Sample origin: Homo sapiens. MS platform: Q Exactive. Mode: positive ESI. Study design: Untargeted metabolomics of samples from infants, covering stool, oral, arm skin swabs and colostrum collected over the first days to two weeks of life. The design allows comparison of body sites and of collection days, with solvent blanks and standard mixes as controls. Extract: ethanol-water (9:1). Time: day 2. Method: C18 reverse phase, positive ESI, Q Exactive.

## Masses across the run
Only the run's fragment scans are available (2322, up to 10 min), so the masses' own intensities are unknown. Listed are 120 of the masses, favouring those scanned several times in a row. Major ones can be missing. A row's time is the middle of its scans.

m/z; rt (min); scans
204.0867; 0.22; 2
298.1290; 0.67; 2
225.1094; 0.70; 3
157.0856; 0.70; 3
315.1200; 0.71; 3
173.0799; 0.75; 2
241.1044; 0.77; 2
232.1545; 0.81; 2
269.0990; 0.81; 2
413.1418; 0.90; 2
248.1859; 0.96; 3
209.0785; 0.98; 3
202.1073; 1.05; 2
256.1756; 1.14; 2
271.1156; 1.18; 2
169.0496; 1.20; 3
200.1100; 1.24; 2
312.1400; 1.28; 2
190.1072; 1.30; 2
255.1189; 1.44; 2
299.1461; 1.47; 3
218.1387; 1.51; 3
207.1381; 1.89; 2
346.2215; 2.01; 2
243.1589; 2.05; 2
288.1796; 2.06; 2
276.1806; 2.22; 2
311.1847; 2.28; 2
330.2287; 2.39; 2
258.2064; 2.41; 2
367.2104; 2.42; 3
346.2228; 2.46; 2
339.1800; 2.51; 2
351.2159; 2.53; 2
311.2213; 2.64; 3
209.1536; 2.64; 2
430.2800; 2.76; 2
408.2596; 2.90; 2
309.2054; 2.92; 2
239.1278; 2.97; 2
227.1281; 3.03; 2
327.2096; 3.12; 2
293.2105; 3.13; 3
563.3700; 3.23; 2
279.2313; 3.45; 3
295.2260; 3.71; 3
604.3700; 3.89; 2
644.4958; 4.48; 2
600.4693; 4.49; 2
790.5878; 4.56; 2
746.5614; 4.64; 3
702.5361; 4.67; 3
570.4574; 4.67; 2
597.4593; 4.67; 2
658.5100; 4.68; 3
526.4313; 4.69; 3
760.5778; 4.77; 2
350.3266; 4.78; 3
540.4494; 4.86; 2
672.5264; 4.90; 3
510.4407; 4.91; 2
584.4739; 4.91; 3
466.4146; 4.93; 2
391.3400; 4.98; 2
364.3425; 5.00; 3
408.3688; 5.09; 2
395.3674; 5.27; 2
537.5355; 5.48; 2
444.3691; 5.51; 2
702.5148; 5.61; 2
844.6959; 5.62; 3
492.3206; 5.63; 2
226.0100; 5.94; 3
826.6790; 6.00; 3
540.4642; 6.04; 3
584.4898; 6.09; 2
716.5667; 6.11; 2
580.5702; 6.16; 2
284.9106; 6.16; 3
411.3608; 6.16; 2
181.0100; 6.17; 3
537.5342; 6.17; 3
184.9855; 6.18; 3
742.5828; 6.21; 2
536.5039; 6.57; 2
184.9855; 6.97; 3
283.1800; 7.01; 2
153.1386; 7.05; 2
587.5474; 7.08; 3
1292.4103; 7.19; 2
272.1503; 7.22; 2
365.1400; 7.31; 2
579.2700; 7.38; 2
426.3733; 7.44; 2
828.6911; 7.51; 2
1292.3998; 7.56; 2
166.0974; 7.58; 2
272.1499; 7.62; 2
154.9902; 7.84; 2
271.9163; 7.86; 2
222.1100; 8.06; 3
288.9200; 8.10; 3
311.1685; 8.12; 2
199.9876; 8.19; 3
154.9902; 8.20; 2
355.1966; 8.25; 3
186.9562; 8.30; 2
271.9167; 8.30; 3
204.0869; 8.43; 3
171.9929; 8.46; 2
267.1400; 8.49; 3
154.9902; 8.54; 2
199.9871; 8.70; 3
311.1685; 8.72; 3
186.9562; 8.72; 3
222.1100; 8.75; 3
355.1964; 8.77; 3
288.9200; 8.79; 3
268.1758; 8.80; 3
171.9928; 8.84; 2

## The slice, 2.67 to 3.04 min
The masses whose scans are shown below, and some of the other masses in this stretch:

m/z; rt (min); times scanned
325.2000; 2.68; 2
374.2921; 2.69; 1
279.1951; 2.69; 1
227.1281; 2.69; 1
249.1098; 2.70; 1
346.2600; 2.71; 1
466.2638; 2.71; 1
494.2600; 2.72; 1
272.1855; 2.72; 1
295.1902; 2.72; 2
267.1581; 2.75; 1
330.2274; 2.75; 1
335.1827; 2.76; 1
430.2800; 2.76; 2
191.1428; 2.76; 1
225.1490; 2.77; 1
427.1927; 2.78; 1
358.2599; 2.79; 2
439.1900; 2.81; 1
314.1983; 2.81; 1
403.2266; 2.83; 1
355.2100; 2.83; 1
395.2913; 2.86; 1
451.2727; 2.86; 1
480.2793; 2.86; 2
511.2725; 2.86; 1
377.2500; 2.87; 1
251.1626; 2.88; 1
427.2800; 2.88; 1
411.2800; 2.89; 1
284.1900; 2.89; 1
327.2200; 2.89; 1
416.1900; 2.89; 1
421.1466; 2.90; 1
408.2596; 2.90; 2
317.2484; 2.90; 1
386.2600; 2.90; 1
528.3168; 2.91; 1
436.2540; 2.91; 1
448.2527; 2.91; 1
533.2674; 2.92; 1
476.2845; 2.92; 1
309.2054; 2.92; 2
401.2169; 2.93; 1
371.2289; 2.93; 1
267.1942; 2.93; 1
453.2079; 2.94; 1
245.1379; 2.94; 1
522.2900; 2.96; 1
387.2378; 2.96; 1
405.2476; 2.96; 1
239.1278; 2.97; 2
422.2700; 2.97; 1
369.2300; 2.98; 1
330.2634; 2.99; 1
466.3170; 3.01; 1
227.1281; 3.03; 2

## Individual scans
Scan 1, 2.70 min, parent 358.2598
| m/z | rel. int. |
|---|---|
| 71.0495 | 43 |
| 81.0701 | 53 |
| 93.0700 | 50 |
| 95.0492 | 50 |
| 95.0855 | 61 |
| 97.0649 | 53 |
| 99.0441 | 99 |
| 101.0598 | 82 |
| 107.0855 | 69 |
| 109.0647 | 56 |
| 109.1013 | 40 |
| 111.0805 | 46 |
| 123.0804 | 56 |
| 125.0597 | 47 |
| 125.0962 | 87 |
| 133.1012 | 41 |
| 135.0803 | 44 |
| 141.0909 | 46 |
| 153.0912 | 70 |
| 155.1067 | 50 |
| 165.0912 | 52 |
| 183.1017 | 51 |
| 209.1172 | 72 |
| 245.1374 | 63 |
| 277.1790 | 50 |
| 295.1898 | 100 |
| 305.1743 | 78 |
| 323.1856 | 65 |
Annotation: Ion C19H36NO5+, likely [M+NH4]+ of C19H32O5; structure open. A better scan would help confirm this.
Peak assignments: 295.1898 C17H27O4+ | 277.1790 C17H25O3+ | 245.1374 C12H21O5+ | 183.1017 C10H15O3+ | 165.0912 C10H13O2+ | 155.1067 C9H15O2+ | 153.0912 C9H13O2+ | 141.0909 C8H13O2+ | 135.0803 C9H11O+ | 133.1012 C10H13+ | 125.0962 C8H13O+ | 125.0597 C7H9O2+ | 123.0804 C8H11O+ | 111.0805 C7H11O+ | 109.1013 C8H13+ | 109.0647 C7H9O+ | 107.0855 C8H11+ | 101.0598 C5H9O2+ | 99.0441 C5H7O2+ | 97.0649 C6H9O+ | 95.0855 C7H11+ | 95.0492 C6H7O+ | 93.0700 C7H9+ | 81.0701 C6H9+ | 71.0495 C4H7O+

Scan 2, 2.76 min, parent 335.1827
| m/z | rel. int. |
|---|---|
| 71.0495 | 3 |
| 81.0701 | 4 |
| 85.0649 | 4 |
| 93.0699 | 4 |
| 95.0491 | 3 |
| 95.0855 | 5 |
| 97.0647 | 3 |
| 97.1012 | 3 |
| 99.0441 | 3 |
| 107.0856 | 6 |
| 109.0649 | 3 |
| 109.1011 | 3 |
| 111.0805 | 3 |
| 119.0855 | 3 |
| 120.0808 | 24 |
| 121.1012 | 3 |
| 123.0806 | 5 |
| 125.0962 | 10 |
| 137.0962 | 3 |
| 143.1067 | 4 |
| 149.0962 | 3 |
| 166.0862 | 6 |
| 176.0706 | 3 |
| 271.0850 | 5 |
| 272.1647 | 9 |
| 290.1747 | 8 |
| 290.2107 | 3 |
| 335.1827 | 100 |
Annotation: By mass alone: 121.1012 C9H13+, 120.0808 C8H10N+, 119.0855 C9H11+, 109.1011 C8H13+, 107.0856 C8H11+, 97.1012 C7H13+, 95.0855 C7H11+, 93.0699 C7H9+, 81.0701 C6H9+. No formula scored well. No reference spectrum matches.

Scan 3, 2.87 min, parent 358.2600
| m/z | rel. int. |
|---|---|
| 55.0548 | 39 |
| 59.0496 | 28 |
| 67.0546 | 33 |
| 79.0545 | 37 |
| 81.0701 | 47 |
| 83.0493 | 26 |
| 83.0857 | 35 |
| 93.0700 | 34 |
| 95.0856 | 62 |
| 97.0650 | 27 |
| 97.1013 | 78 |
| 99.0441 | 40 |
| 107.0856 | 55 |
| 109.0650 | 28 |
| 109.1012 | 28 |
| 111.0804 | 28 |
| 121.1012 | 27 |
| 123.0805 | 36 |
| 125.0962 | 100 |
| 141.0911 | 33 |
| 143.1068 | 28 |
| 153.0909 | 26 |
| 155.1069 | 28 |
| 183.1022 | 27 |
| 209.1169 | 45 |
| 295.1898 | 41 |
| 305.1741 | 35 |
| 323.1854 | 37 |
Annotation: Ion C19H36NO5+, likely [M+NH4]+ of C19H32O5; structure open.
Peak assignments: 295.1898 C17H27O4+ | 183.1022 C10H15O3+ | 155.1069 C9H15O2+ | 153.0909 C9H13O2+ | 143.1068 C8H15O2+ | 141.0911 C8H13O2+ | 125.0962 C8H13O+ | 123.0805 C8H11O+ | 121.1012 C9H13+ | 111.0804 C7H11O+ | 109.1012 C8H13+ | 109.0650 C7H9O+ | 107.0856 C8H11+ | 99.0441 C5H7O2+ | 97.1013 C7H13+ | 97.0650 C6H9O+ | 95.0856 C7H11+ | 93.0700 C7H9+ | 83.0857 C6H11+ | 83.0493 C5H7O+ | 81.0701 C6H9+ | 79.0545 C6H7+ | 67.0546 C5H7+ | 59.0496 C3H7O+ | 55.0548 C4H7+

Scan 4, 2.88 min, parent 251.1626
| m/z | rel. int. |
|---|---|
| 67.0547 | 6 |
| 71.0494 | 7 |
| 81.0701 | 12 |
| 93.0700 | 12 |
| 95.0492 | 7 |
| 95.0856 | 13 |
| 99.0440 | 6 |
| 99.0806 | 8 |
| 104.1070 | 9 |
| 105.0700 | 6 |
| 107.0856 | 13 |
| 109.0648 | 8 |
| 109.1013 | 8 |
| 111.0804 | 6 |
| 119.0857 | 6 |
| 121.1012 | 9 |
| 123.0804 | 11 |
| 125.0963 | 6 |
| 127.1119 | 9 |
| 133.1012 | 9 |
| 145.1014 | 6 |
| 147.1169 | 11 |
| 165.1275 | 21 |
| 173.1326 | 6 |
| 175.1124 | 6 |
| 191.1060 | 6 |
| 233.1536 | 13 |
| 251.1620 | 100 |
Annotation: By mass alone: 173.1326 C13H17+, 147.1169 C11H15+, 145.1014 C11H13+, 133.1012 C10H13+, 121.1012 C9H13+, 119.0857 C9H11+, 109.1013 C8H13+, 107.0856 C8H11+, 105.0700 C8H9+, 104.1070 C5H14NO+, 95.0856 C7H11+, 93.0700 C7H9+, 81.0701 C6H9+, 67.0547 C5H7+. No formula scored well. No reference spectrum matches.

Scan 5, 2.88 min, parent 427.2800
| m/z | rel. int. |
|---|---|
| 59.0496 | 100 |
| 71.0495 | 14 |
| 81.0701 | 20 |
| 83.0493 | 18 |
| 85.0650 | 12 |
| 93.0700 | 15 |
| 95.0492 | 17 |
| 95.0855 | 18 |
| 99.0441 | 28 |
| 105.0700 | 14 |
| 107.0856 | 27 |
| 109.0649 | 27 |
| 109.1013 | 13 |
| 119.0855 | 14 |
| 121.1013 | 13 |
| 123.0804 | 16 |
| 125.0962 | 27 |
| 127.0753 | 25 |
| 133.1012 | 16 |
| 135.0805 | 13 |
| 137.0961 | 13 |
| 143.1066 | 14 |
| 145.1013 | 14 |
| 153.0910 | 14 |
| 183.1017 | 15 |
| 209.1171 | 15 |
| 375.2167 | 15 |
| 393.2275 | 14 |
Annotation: Tentative composition C22H39N2O6+. A better scan would help confirm this.
Peak assignments: 209.1171 C12H17O3+ | 183.1017 C10H15O3+ | 153.0910 C9H13O2+ | 145.1013 C11H13+ | 143.1066 C8H15O2+ | 137.0961 C9H13O+ | 135.0805 C9H11O+ | 133.1012 C10H13+ | 127.0753 C7H11O2+ | 125.0962 C8H13O+ | 123.0804 C8H11O+ | 121.1013 C9H13+ | 119.0855 C9H11+ | 109.1013 C8H13+ | 109.0649 C7H9O+ | 107.0856 C8H11+ | 105.0700 C8H9+ | 99.0441 C5H7O2+ | 95.0855 C7H11+ | 95.0492 C6H7O+ | 93.0700 C7H9+ | 85.0650 C5H9O+ | 83.0493 C5H7O+ | 81.0701 C6H9+ | 71.0495 C4H7O+ | 59.0496 C3H7O+

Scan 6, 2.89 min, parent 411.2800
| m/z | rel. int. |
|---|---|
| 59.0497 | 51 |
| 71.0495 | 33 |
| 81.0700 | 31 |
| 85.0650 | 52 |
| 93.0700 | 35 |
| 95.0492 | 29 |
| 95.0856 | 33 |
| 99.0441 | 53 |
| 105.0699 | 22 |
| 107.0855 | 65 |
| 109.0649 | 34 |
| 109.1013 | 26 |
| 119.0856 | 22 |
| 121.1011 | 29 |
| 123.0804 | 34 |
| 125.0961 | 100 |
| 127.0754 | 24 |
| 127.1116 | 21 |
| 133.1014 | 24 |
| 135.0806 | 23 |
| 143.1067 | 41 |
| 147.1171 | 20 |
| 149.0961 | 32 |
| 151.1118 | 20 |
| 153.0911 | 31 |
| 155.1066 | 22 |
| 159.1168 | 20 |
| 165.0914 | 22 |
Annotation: By mass alone: 159.1168 C12H15+, 147.1171 C11H15+, 133.1014 C10H13+, 121.1011 C9H13+, 119.0856 C9H11+, 109.1013 C8H13+, 107.0855 C8H11+, 105.0699 C8H9+, 95.0856 C7H11+, 93.0700 C7H9+, 81.0700 C6H9+, 59.0497 C3H7O+. No formula scored well. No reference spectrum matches.

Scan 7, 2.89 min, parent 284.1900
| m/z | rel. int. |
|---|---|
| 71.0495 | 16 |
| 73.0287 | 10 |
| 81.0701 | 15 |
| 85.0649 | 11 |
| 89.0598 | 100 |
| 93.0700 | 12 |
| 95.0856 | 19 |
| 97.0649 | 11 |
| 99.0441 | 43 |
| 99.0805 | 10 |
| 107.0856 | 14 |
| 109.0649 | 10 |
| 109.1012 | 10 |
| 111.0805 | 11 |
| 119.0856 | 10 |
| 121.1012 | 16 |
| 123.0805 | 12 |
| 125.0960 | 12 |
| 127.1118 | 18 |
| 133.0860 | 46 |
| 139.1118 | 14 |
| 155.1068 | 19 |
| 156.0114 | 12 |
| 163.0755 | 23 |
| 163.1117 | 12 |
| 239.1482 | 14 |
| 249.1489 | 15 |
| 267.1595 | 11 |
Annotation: By mass alone: 121.1012 C9H13+, 119.0856 C9H11+, 109.1012 C8H13+, 107.0856 C8H11+, 95.0856 C7H11+, 93.0700 C7H9+, 81.0701 C6H9+, 73.0287 C3H5O2+. No formula scored well. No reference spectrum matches.

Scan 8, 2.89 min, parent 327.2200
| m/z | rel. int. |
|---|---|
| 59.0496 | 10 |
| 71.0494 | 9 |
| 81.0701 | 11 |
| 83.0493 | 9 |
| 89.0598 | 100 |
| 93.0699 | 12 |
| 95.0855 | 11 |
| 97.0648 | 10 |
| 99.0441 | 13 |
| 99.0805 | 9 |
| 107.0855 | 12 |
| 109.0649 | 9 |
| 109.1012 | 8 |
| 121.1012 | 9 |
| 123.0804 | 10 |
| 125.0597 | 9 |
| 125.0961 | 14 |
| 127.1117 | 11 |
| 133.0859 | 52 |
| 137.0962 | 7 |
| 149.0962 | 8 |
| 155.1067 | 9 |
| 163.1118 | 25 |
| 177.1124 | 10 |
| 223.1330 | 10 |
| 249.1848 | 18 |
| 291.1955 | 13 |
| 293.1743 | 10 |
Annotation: By mass alone: 121.1012 C9H13+, 109.1012 C8H13+, 107.0855 C8H11+, 95.0855 C7H11+, 93.0699 C7H9+, 89.0598 C4H9O2+, 81.0701 C6H9+, 59.0496 C3H7O+. No formula scored well. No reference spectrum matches.

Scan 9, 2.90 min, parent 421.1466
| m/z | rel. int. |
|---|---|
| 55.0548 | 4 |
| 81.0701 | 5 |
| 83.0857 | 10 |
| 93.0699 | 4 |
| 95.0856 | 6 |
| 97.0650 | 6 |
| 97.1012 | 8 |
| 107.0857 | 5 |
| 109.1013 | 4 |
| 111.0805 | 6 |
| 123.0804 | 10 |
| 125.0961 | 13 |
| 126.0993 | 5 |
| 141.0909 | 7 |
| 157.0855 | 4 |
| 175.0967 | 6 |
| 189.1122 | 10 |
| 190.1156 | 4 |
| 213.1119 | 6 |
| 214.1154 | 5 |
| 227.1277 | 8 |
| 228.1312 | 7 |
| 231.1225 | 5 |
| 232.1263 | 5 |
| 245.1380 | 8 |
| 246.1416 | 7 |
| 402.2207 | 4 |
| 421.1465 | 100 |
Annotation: Tentative composition C19H26NaO9+. This ion alone may not settle the call.
Peak assignments: 421.1465 C19H26NaO9+ (precursor) | 245.1380 C12H21O5+ | 232.1263 C18H16+• | 231.1225 C11H19O5+ | 227.1277 C12H19O4+ | 213.1119 C11H17O4+ | 189.1122 C9H17O4+ | 175.0967 C8H15O4+ | 157.0855 C8H13O3+ | 141.0909 C8H13O2+ | 125.0961 C8H13O+ | 123.0804 C8H11O+ | 111.0805 C7H11O+ | 109.1013 C8H13+ | 107.0857 C8H11+ | 97.1012 C7H13+ | 97.0650 C6H9O+ | 95.0856 C7H11+ | 93.0699 C7H9+ | 83.0857 C6H11+ | 81.0701 C6H9+ | 55.0548 C4H7+

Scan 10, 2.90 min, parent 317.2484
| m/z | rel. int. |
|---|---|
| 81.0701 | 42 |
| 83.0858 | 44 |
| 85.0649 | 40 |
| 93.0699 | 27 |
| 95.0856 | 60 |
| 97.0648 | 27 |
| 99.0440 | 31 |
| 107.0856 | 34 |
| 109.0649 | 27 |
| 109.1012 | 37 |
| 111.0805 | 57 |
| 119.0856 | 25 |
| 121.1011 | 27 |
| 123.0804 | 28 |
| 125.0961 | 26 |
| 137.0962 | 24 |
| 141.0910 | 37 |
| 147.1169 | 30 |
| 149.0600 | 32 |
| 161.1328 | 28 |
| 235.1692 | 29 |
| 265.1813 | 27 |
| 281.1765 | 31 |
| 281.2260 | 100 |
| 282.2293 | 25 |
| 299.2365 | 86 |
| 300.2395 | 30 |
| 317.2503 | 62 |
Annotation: Ion C21H33O2+, likely [M+H]+ of C21H32O2; structure open.
Ranked candidates for C21H32O2 [M+H]+: 5beta-pregnan-3,20-dione, CC(=O)C1CCC2C3CCC4CC(=O)CCC4(C)C3CCC12C, p=0.50 | CC12CCC(O)CC1CCC1C2CCC23CCC(=O)C2CCC13, p=0.05 | Aglawone, CC=C1C(=O)CC2C3CCC4CC(O)CCC4(C)C3CCC12C, p=0.04 | Cyclopregnol, CC(=O)C1CCC2C3CC(O)C45CC4CCC5(C)C3CCC12C, p=0.04 | C=CC1CCC2C3CC=C4CC(O)C(O)CC4(C)C3CCC12C, p=0.03 | none of these, p=0.34
Peak assignments: 317.2503 C21H33O2+ (precursor) | 299.2365 C21H31O+ | 281.2260 C21H29+ | 235.1692 C15H23O2+ | 161.1328 C12H17+ | 149.0600 C9H9O2+ | 147.1169 C11H15+ | 141.0910 C8H13O2+ | 137.0962 C9H13O+ | 125.0961 C8H13O+ | 123.0804 C8H11O+ | 121.1011 C9H13+ | 119.0856 C9H11+ | 111.0805 C7H11O+ | 109.1012 C8H13+ | 109.0649 C7H9O+ | 107.0856 C8H11+ | 99.0440 C5H7O2+ | 97.0648 C6H9O+ | 95.0856 C7H11+ | 93.0699 C7H9+ | 85.0649 C5H9O+ | 83.0858 C6H11+ | 81.0701 C6H9+

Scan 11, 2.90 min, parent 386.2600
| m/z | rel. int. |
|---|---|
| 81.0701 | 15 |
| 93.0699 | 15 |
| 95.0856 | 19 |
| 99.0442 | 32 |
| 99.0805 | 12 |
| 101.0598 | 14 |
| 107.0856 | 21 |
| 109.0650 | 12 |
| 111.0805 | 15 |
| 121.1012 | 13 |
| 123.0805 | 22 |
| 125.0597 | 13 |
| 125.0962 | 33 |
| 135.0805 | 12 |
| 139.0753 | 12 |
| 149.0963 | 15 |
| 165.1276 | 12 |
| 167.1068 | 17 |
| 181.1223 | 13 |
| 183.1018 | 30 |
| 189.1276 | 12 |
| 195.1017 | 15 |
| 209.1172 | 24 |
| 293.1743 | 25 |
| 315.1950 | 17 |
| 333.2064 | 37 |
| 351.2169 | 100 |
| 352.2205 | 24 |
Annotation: By mass alone: 121.1012 C9H13+, 107.0856 C8H11+, 95.0856 C7H11+, 93.0699 C7H9+, 81.0701 C6H9+. No formula scored well. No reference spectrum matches.

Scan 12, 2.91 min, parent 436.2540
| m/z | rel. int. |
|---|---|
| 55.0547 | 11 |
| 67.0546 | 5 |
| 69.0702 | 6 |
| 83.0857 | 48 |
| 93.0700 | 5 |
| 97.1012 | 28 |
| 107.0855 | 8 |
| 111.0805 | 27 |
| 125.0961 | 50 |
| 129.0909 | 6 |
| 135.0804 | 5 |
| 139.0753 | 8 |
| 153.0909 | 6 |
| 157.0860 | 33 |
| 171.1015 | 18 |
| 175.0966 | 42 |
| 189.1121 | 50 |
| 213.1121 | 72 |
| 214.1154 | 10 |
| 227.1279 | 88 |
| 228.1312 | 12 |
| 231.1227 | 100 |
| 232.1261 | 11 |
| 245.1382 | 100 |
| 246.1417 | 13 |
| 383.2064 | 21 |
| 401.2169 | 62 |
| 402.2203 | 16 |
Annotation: Tentative composition C20H38NO9+.
Peak assignments: 401.2169 C20H33O8+ | 383.2064 C20H31O7+ | 245.1382 C12H21O5+ | 231.1227 C11H19O5+ | 227.1279 C12H19O4+ | 213.1121 C11H17O4+ | 189.1121 C9H17O4+ | 175.0966 C8H15O4+ | 171.1015 C9H15O3+ | 157.0860 C8H13O3+ | 153.0909 C9H13O2+ | 139.0753 C8H11O2+ | 135.0804 C9H11O+ | 129.0909 C7H13O2+ | 125.0961 C8H13O+ | 111.0805 C7H11O+ | 107.0855 C8H11+ | 97.1012 C7H13+ | 93.0700 C7H9+ | 83.0857 C6H11+ | 69.0702 C5H9+ | 67.0546 C5H7+ | 55.0547 C4H7+

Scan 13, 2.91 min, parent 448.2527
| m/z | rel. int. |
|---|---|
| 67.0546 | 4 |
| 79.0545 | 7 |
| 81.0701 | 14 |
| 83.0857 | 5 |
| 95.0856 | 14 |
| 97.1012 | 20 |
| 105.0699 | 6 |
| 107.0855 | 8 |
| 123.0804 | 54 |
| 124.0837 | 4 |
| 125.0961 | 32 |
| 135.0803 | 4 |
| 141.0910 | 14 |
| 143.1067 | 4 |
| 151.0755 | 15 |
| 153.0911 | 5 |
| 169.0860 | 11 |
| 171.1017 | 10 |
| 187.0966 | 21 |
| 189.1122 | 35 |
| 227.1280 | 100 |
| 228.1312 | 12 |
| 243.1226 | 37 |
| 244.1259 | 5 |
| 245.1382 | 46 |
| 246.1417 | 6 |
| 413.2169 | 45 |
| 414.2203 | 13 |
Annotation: Tentative composition C21H38NO9+.
Peak assignments: 413.2169 C21H33O8+ | 245.1382 C12H21O5+ | 243.1226 C12H19O5+ | 227.1280 C12H19O4+ | 189.1122 C9H17O4+ | 187.0966 C9H15O4+ | 171.1017 C9H15O3+ | 169.0860 C9H13O3+ | 153.0911 C9H13O2+ | 151.0755 C9H11O2+ | 141.0910 C8H13O2+ | 125.0961 C8H13O+ | 123.0804 C8H11O+ | 107.0855 C8H11+ | 105.0699 C8H9+ | 97.1012 C7H13+ | 95.0856 C7H11+ | 83.0857 C6H11+ | 81.0701 C6H9+ | 79.0545 C6H7+ | 67.0546 C5H7+

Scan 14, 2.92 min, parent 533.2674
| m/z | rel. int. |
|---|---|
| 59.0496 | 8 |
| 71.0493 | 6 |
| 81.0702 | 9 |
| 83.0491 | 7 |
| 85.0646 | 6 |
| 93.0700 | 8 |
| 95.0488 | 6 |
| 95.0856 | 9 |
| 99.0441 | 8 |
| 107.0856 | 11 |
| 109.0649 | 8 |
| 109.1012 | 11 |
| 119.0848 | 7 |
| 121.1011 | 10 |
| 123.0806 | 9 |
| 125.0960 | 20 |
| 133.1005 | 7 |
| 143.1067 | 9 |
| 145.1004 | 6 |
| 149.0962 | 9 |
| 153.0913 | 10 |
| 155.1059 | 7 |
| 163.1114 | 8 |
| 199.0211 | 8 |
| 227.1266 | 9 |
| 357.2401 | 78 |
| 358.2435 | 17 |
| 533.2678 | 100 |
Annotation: Tentative composition C27H42NaO9+.
Peak assignments: 533.2678 C27H42NaO9+ (precursor) | 357.2401 C21H34NaO3+ | 199.0211 C6H8NaO6+ | 163.1114 C11H15O+ | 155.1059 C9H15O2+ | 153.0913 C9H13O2+ | 149.0962 C10H13O+ | 145.1004 C11H13+ | 143.1067 C8H15O2+ | 133.1005 C10H13+ | 125.0960 C8H13O+ | 123.0806 C8H11O+ | 121.1011 C9H13+ | 119.0848 C9H11+ | 109.1012 C8H13+ | 109.0649 C7H9O+ | 107.0856 C8H11+ | 99.0441 C5H7O2+ | 95.0856 C7H11+ | 95.0488 C6H7O+ | 93.0700 C7H9+ | 85.0646 C5H9O+ | 83.0491 C5H7O+ | 81.0702 C6H9+ | 71.0493 C4H7O+ | 59.0496 C3H7O+

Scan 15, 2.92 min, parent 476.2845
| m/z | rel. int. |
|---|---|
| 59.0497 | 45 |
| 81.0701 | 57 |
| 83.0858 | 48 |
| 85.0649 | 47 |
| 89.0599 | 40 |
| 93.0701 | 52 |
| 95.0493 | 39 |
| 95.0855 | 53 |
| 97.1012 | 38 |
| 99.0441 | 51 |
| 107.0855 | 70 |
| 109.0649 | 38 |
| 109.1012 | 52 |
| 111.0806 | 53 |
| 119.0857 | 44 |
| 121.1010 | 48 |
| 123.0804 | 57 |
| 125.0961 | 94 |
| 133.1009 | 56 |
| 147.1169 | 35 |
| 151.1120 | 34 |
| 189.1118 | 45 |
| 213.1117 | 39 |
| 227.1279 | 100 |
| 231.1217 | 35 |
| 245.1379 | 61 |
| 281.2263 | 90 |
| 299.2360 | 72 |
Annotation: Ion C23H42NO9+, likely [M+NH4]+ of C23H38O9; structure open.
Peak assignments: 299.2360 C21H31O+ | 281.2263 C21H29+ | 245.1379 C12H21O5+ | 231.1217 C11H19O5+ | 227.1279 C12H19O4+ | 213.1117 C11H17O4+ | 189.1118 C9H17O4+ | 151.1120 C10H15O+ | 147.1169 C11H15+ | 133.1009 C10H13+ | 125.0961 C8H13O+ | 123.0804 C8H11O+ | 121.1010 C9H13+ | 119.0857 C9H11+ | 111.0806 C7H11O+ | 109.1012 C8H13+ | 109.0649 C7H9O+ | 107.0855 C8H11+ | 99.0441 C5H7O2+ | 97.1012 C7H13+ | 95.0855 C7H11+ | 95.0493 C6H7O+ | 93.0701 C7H9+ | 89.0599 C4H9O2+ | 85.0649 C5H9O+ | 83.0858 C6H11+ | 81.0701 C6H9+ | 59.0497 C3H7O+

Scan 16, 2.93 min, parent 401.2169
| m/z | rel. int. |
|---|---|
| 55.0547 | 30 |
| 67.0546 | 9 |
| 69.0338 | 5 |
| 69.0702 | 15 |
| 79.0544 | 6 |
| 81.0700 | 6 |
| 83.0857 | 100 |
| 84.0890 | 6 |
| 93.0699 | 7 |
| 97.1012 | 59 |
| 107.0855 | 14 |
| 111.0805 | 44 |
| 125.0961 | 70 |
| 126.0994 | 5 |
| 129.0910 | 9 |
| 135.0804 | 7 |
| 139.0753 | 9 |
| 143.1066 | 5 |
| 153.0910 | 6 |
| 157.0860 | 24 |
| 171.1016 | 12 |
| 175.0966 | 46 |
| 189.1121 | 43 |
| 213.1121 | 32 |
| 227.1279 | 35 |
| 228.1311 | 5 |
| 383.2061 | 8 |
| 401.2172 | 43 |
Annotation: Tentative composition C20H33O8+.
Peak assignments: 401.2172 C20H33O8+ (precursor) | 383.2061 C20H31O7+ | 227.1279 C12H19O4+ | 213.1121 C11H17O4+ | 189.1121 C9H17O4+ | 175.0966 C8H15O4+ | 171.1016 C9H15O3+ | 157.0860 C8H13O3+ | 153.0910 C9H13O2+ | 143.1066 C8H15O2+ | 139.0753 C8H11O2+ | 135.0804 C9H11O+ | 129.0910 C7H13O2+ | 125.0961 C8H13O+ | 111.0805 C7H11O+ | 107.0855 C8H11+ | 97.1012 C7H13+ | 93.0699 C7H9+ | 83.0857 C6H11+ | 81.0700 C6H9+ | 79.0544 C6H7+ | 69.0702 C5H9+ | 69.0338 C4H5O+ | 67.0546 C5H7+ | 55.0547 C4H7+

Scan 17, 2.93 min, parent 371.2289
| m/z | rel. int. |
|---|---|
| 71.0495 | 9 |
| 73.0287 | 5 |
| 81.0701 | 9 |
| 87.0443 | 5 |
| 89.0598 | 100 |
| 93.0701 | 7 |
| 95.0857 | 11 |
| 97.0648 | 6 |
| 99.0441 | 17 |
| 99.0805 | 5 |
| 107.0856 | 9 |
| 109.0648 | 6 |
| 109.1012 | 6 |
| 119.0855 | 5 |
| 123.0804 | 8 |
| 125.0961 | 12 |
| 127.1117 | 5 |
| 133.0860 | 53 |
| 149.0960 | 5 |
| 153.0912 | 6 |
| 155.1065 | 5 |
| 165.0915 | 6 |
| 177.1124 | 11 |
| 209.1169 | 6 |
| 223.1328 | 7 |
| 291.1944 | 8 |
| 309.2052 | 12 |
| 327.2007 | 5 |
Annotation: Likely Octaethylene glycol, OCCOCCOCCOCCOCCOCCOCCOCCO or a close isomer (C16H34O9, [M+H]+).
Ranked candidates for C16H34O9 [M+H]+: Octaethylene glycol, OCCOCCOCCOCCOCCOCCOCCOCCO, p=0.49 | none of these, p=0.51
Peak assignments: 327.2007 C14H31O8+ | 223.1328 C13H19O3+ | 177.1124 C8H17O4+ | 165.0915 C10H13O2+ | 155.1065 C9H15O2+ | 153.0912 C9H13O2+ | 149.0960 C10H13O+ | 133.0860 C6H13O3+ | 127.1117 C8H15O+ | 125.0961 C8H13O+ | 123.0804 C8H11O+ | 119.0855 C9H11+ | 109.1012 C8H13+ | 109.0648 C7H9O+ | 107.0856 C8H11+ | 99.0805 C6H11O+ | 99.0441 C5H7O2+ | 97.0648 C6H9O+ | 95.0857 C7H11+ | 93.0701 C7H9+ | 89.0598 C4H9O2+ | 87.0443 C4H7O2+ | 81.0701 C6H9+ | 73.0287 C3H5O2+ | 71.0495 C4H7O+

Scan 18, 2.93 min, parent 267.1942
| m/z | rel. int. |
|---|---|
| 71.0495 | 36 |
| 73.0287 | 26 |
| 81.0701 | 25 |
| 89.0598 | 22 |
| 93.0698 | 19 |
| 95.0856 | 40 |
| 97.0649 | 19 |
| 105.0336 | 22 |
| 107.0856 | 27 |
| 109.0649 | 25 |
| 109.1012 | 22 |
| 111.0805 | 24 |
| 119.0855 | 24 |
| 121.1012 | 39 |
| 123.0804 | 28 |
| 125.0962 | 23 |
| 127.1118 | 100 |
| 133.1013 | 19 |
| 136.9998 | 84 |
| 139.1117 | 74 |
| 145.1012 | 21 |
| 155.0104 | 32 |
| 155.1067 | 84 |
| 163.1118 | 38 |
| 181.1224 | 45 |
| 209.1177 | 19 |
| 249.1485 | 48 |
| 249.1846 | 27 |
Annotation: Ion C16H27O3+, likely [M+H]+ of C16H26O3; structure open.
Peak assignments: 249.1846 C16H25O2+ | 209.1177 C12H17O3+ | 181.1224 C11H17O2+ | 163.1118 C11H15O+ | 155.1067 C9H15O2+ | 145.1012 C11H13+ | 139.1117 C9H15O+ | 133.1013 C10H13+ | 127.1118 C8H15O+ | 125.0962 C8H13O+ | 123.0804 C8H11O+ | 121.1012 C9H13+ | 119.0855 C9H11+ | 111.0805 C7H11O+ | 109.1012 C8H13+ | 109.0649 C7H9O+ | 107.0856 C8H11+ | 105.0336 C7H5O+ | 97.0649 C6H9O+ | 95.0856 C7H11+ | 93.0698 C7H9+ | 81.0701 C6H9+ | 73.0287 C3H5O2+ | 71.0495 C4H7O+

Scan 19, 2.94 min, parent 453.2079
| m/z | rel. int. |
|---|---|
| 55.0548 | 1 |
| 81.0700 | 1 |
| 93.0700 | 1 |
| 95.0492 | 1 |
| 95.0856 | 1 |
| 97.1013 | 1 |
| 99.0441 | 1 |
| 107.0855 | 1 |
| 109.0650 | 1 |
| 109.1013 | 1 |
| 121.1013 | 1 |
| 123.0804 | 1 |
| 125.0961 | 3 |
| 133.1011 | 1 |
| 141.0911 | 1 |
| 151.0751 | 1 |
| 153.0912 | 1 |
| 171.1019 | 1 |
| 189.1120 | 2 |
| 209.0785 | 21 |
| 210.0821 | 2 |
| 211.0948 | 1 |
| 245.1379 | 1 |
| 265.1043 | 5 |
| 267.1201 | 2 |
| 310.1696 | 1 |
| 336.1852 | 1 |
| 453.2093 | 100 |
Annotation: Ion C21H34NaO9+, likely [M+Na]+ of C21H34O9; structure open.
Peak assignments: 453.2093 C21H34NaO9+ (precursor) | 267.1201 C12H20NaO5+ | 265.1043 C12H18NaO5+ | 245.1379 C12H21O5+ | 211.0948 C9H16NaO4+ | 209.0785 C9H14NaO4+ | 189.1120 C9H17O4+ | 125.0961 C8H13O+ | 123.0804 C8H11O+ | 107.0855 C8H11+ | 97.1013 C7H13+ | 95.0856 C7H11+ | 81.0700 C6H9+

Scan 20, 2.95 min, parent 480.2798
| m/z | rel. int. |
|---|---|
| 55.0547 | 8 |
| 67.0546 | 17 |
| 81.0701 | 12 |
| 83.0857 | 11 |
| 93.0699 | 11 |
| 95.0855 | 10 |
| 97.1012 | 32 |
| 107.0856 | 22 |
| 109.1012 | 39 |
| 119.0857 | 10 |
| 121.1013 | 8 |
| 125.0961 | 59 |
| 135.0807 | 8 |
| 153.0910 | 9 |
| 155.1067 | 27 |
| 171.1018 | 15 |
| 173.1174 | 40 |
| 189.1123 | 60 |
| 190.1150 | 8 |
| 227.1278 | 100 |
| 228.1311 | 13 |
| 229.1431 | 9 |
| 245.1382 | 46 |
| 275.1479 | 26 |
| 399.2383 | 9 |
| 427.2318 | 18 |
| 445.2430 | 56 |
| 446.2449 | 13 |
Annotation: Tentative composition C22H42NO10+.
Peak assignments: 445.2430 C22H37O9+ | 427.2318 C22H35O8+ | 399.2383 C21H35O7+ | 275.1479 C13H23O6+ | 245.1382 C12H21O5+ | 229.1431 C12H21O4+ | 227.1278 C12H19O4+ | 189.1123 C9H17O4+ | 173.1174 C9H17O3+ | 171.1018 C9H15O3+ | 155.1067 C9H15O2+ | 153.0910 C9H13O2+ | 135.0807 C9H11O+ | 125.0961 C8H13O+ | 121.1013 C9H13+ | 119.0857 C9H11+ | 109.1012 C8H13+ | 107.0856 C8H11+ | 97.1012 C7H13+ | 95.0855 C7H11+ | 93.0699 C7H9+ | 83.0857 C6H11+ | 81.0701 C6H9+ | 67.0546 C5H7+ | 55.0547 C4H7+

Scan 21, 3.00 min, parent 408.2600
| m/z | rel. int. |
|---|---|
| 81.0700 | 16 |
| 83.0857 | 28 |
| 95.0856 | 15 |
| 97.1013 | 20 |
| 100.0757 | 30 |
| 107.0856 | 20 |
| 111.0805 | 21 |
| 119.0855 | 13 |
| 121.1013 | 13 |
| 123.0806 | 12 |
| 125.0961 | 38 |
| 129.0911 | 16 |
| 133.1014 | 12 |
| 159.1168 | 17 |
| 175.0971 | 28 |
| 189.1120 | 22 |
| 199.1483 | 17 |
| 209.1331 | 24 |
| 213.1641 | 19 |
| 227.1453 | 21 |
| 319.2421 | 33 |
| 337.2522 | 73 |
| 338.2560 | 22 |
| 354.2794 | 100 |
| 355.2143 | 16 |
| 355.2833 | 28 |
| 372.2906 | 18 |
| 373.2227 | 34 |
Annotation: Tentative composition C19H38NO8+. A better scan would help confirm this.
Peak assignments: 373.2227 C19H33O7+ | 355.2143 C19H31O6+ | 213.1641 C16H21+ | 209.1331 C16H17+ | 199.1483 C15H19+ | 189.1120 C9H17O4+ | 175.0971 C8H15O4+ | 159.1168 C12H15+ | 133.1014 C10H13+ | 129.0911 C7H13O2+ | 125.0961 C8H13O+ | 123.0806 C8H11O+ | 121.1013 C9H13+ | 119.0855 C9H11+ | 111.0805 C7H11O+ | 107.0856 C8H11+ | 97.1013 C7H13+ | 95.0856 C7H11+ | 83.0857 C6H11+ | 81.0700 C6H9+

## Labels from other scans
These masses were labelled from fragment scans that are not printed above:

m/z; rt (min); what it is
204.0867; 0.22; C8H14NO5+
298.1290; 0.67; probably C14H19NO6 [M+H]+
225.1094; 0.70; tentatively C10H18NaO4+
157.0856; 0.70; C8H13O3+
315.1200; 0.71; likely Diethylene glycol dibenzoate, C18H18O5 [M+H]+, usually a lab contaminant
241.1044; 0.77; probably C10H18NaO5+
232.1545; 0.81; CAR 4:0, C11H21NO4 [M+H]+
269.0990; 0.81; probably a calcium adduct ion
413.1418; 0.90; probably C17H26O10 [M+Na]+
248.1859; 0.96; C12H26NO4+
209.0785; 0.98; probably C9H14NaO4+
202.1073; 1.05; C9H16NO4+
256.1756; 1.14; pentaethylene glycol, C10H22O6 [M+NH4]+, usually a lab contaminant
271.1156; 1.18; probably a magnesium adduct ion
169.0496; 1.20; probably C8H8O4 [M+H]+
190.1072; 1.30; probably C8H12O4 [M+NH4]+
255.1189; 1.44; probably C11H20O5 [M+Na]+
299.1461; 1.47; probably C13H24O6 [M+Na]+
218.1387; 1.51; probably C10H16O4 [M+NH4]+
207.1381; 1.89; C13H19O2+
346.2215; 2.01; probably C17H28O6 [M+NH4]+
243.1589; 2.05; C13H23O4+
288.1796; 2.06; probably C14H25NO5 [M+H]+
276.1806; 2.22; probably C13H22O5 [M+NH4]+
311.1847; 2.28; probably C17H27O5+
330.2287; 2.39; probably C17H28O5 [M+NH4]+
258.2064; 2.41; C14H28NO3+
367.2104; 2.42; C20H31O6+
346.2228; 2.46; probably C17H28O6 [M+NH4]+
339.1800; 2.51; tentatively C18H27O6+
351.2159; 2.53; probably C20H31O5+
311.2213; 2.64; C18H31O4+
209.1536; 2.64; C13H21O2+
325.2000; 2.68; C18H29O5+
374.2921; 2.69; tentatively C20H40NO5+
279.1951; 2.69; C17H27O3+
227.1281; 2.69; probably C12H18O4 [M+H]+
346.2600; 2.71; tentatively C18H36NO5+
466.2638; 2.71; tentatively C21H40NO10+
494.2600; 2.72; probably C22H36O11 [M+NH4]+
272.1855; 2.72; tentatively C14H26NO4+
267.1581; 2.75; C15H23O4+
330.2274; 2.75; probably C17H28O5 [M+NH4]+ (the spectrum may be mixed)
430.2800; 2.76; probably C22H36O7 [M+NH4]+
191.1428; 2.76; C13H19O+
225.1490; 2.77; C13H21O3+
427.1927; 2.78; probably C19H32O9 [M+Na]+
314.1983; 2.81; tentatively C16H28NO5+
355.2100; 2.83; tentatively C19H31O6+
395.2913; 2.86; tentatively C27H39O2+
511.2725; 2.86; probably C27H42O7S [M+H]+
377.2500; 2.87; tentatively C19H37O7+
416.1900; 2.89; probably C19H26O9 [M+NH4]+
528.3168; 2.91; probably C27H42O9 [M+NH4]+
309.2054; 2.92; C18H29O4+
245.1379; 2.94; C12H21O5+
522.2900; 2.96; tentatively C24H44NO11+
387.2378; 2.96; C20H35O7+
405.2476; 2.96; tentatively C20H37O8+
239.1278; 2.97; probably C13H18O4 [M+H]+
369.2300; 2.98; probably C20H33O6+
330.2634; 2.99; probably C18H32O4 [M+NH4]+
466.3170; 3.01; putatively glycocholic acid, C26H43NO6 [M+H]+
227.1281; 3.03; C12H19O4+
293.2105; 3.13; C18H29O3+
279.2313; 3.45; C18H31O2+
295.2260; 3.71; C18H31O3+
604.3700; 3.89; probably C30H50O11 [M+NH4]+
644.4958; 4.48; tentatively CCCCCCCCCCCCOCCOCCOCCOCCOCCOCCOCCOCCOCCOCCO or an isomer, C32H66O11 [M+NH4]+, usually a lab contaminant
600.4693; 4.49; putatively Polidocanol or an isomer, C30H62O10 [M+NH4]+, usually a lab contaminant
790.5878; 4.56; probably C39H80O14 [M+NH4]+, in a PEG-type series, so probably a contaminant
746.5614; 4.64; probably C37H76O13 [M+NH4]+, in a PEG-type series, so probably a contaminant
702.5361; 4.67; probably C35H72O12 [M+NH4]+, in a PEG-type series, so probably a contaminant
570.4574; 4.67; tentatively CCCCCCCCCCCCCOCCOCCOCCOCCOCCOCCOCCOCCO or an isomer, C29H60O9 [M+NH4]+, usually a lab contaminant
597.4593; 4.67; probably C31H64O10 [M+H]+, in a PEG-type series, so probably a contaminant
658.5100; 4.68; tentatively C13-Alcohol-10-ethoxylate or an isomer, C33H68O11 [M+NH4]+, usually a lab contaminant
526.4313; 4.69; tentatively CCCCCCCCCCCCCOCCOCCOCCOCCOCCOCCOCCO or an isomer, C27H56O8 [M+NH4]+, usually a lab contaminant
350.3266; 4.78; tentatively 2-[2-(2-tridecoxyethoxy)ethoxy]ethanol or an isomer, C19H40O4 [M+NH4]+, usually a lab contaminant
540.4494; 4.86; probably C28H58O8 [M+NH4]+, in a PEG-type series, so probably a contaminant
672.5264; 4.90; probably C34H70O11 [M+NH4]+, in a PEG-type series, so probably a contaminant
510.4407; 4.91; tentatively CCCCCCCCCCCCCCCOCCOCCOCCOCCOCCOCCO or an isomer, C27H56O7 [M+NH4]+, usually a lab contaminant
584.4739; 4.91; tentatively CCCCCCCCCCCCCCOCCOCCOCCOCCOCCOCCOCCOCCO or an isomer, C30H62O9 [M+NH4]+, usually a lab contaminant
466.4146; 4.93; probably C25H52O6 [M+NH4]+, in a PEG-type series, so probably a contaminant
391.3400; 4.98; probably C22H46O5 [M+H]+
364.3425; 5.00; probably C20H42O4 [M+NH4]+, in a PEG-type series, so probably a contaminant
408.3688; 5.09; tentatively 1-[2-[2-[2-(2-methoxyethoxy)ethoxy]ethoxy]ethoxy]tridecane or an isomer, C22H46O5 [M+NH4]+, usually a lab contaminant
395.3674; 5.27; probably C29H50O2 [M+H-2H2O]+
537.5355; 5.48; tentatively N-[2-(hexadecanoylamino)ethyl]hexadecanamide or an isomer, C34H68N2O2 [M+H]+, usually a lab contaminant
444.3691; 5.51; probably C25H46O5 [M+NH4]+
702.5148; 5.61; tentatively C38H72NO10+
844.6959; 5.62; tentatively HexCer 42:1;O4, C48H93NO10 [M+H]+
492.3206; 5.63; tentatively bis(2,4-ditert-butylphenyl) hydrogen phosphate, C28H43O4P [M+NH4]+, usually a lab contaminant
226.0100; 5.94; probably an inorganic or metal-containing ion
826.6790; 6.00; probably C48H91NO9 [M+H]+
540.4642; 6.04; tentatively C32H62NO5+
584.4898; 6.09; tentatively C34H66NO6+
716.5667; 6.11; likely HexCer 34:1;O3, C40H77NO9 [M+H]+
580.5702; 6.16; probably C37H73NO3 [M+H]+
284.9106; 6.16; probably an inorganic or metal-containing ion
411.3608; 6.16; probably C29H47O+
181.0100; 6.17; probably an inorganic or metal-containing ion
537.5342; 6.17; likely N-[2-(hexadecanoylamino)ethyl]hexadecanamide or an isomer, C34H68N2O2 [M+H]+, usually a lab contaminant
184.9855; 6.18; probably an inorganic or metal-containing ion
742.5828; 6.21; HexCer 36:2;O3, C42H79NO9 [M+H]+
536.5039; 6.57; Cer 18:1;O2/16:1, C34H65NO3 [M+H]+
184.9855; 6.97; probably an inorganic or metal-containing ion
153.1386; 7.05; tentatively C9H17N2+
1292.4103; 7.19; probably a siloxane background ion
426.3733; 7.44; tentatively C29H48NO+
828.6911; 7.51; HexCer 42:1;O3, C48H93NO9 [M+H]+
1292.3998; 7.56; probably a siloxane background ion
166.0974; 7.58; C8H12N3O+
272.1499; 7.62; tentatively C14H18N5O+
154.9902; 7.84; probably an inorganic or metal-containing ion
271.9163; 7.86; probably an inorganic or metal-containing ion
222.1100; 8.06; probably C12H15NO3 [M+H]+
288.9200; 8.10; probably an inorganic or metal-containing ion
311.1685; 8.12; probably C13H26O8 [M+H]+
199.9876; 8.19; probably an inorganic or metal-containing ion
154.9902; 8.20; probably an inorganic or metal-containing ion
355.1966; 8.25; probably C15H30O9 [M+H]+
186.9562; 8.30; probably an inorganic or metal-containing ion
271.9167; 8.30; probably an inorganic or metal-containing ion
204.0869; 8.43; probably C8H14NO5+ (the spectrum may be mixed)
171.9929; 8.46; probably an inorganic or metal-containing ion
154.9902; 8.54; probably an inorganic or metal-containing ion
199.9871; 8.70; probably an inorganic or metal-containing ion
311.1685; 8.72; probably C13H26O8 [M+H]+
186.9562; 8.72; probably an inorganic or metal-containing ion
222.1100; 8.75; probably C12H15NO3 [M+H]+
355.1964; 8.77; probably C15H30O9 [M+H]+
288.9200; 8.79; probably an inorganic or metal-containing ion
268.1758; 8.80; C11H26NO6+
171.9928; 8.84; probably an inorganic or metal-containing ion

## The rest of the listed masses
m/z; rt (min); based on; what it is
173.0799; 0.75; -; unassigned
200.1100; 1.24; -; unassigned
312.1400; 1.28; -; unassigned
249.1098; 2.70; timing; probably [M+Na]+ of the molecule that gives 227.1281 (C12H18O4)
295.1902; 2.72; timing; probably [M+H-H2O]+ of the molecule that gives 330.2274 (C17H28O5)
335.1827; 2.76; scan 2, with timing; probably [M+Na]+ of the molecule that gives 330.2274 (C17H28O5)
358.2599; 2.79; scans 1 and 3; probably C19H32O5 [M+NH4]+
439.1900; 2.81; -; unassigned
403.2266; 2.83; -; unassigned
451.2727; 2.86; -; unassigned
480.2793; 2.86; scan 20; tentatively C22H42NO10+
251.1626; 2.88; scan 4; unassigned
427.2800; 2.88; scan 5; tentatively C22H39N2O6+
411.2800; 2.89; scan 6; unassigned
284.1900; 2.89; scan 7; unassigned
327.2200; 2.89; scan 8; unassigned
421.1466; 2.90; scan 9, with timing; probably [M+Na]+ of the molecule that gives 416.1900 (C19H26O9)
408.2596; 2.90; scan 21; tentatively C19H38NO8+
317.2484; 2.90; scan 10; probably C21H32O2 [M+H]+
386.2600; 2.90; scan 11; unassigned
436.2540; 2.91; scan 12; tentatively C20H38NO9+
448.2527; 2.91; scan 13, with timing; probably [M+NH4]+ of the molecule that gives 453.2079 (C21H34O9)
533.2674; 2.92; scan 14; tentatively C27H42NaO9+
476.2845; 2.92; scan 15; probably C23H38O9 [M+NH4]+
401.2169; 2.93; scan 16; tentatively C20H33O8+
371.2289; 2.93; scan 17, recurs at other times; likely Octaethylene glycol or an isomer, C16H34O9 [M+H]+, usually a lab contaminant (perhaps background, or a peak's tail)
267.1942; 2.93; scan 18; probably C16H26O3 [M+H]+
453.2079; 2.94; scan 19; probably C21H34O9 [M+Na]+
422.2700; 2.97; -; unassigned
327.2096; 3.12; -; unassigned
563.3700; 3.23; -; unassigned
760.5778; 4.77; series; probably a PEG-type polymer or detergent, in a series 44.026 Da apart in neutral mass
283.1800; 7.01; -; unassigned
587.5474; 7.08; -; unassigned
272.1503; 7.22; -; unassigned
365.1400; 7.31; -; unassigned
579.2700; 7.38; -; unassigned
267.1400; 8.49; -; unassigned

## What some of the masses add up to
- At 2.69 min, 2 masses probably come from one molecule, C12H18O4: 227.1281 [M+H]+ and 249.1098 [M+Na]+.
- At 2.75 min, 3 masses probably come from one molecule, C17H28O5: 330.2274 [M+NH4]+, 335.1827 [M+Na]+ and 295.1902 [M+H-H2O]+.
- At 2.89 min, 2 masses probably come from one molecule, C19H26O9: 416.1900 [M+NH4]+ and 421.1466 [M+Na]+.
- At 2.94 min, 2 masses probably come from one molecule, C21H34O9: 453.2079 [M+Na]+ and 448.2527 [M+NH4]+.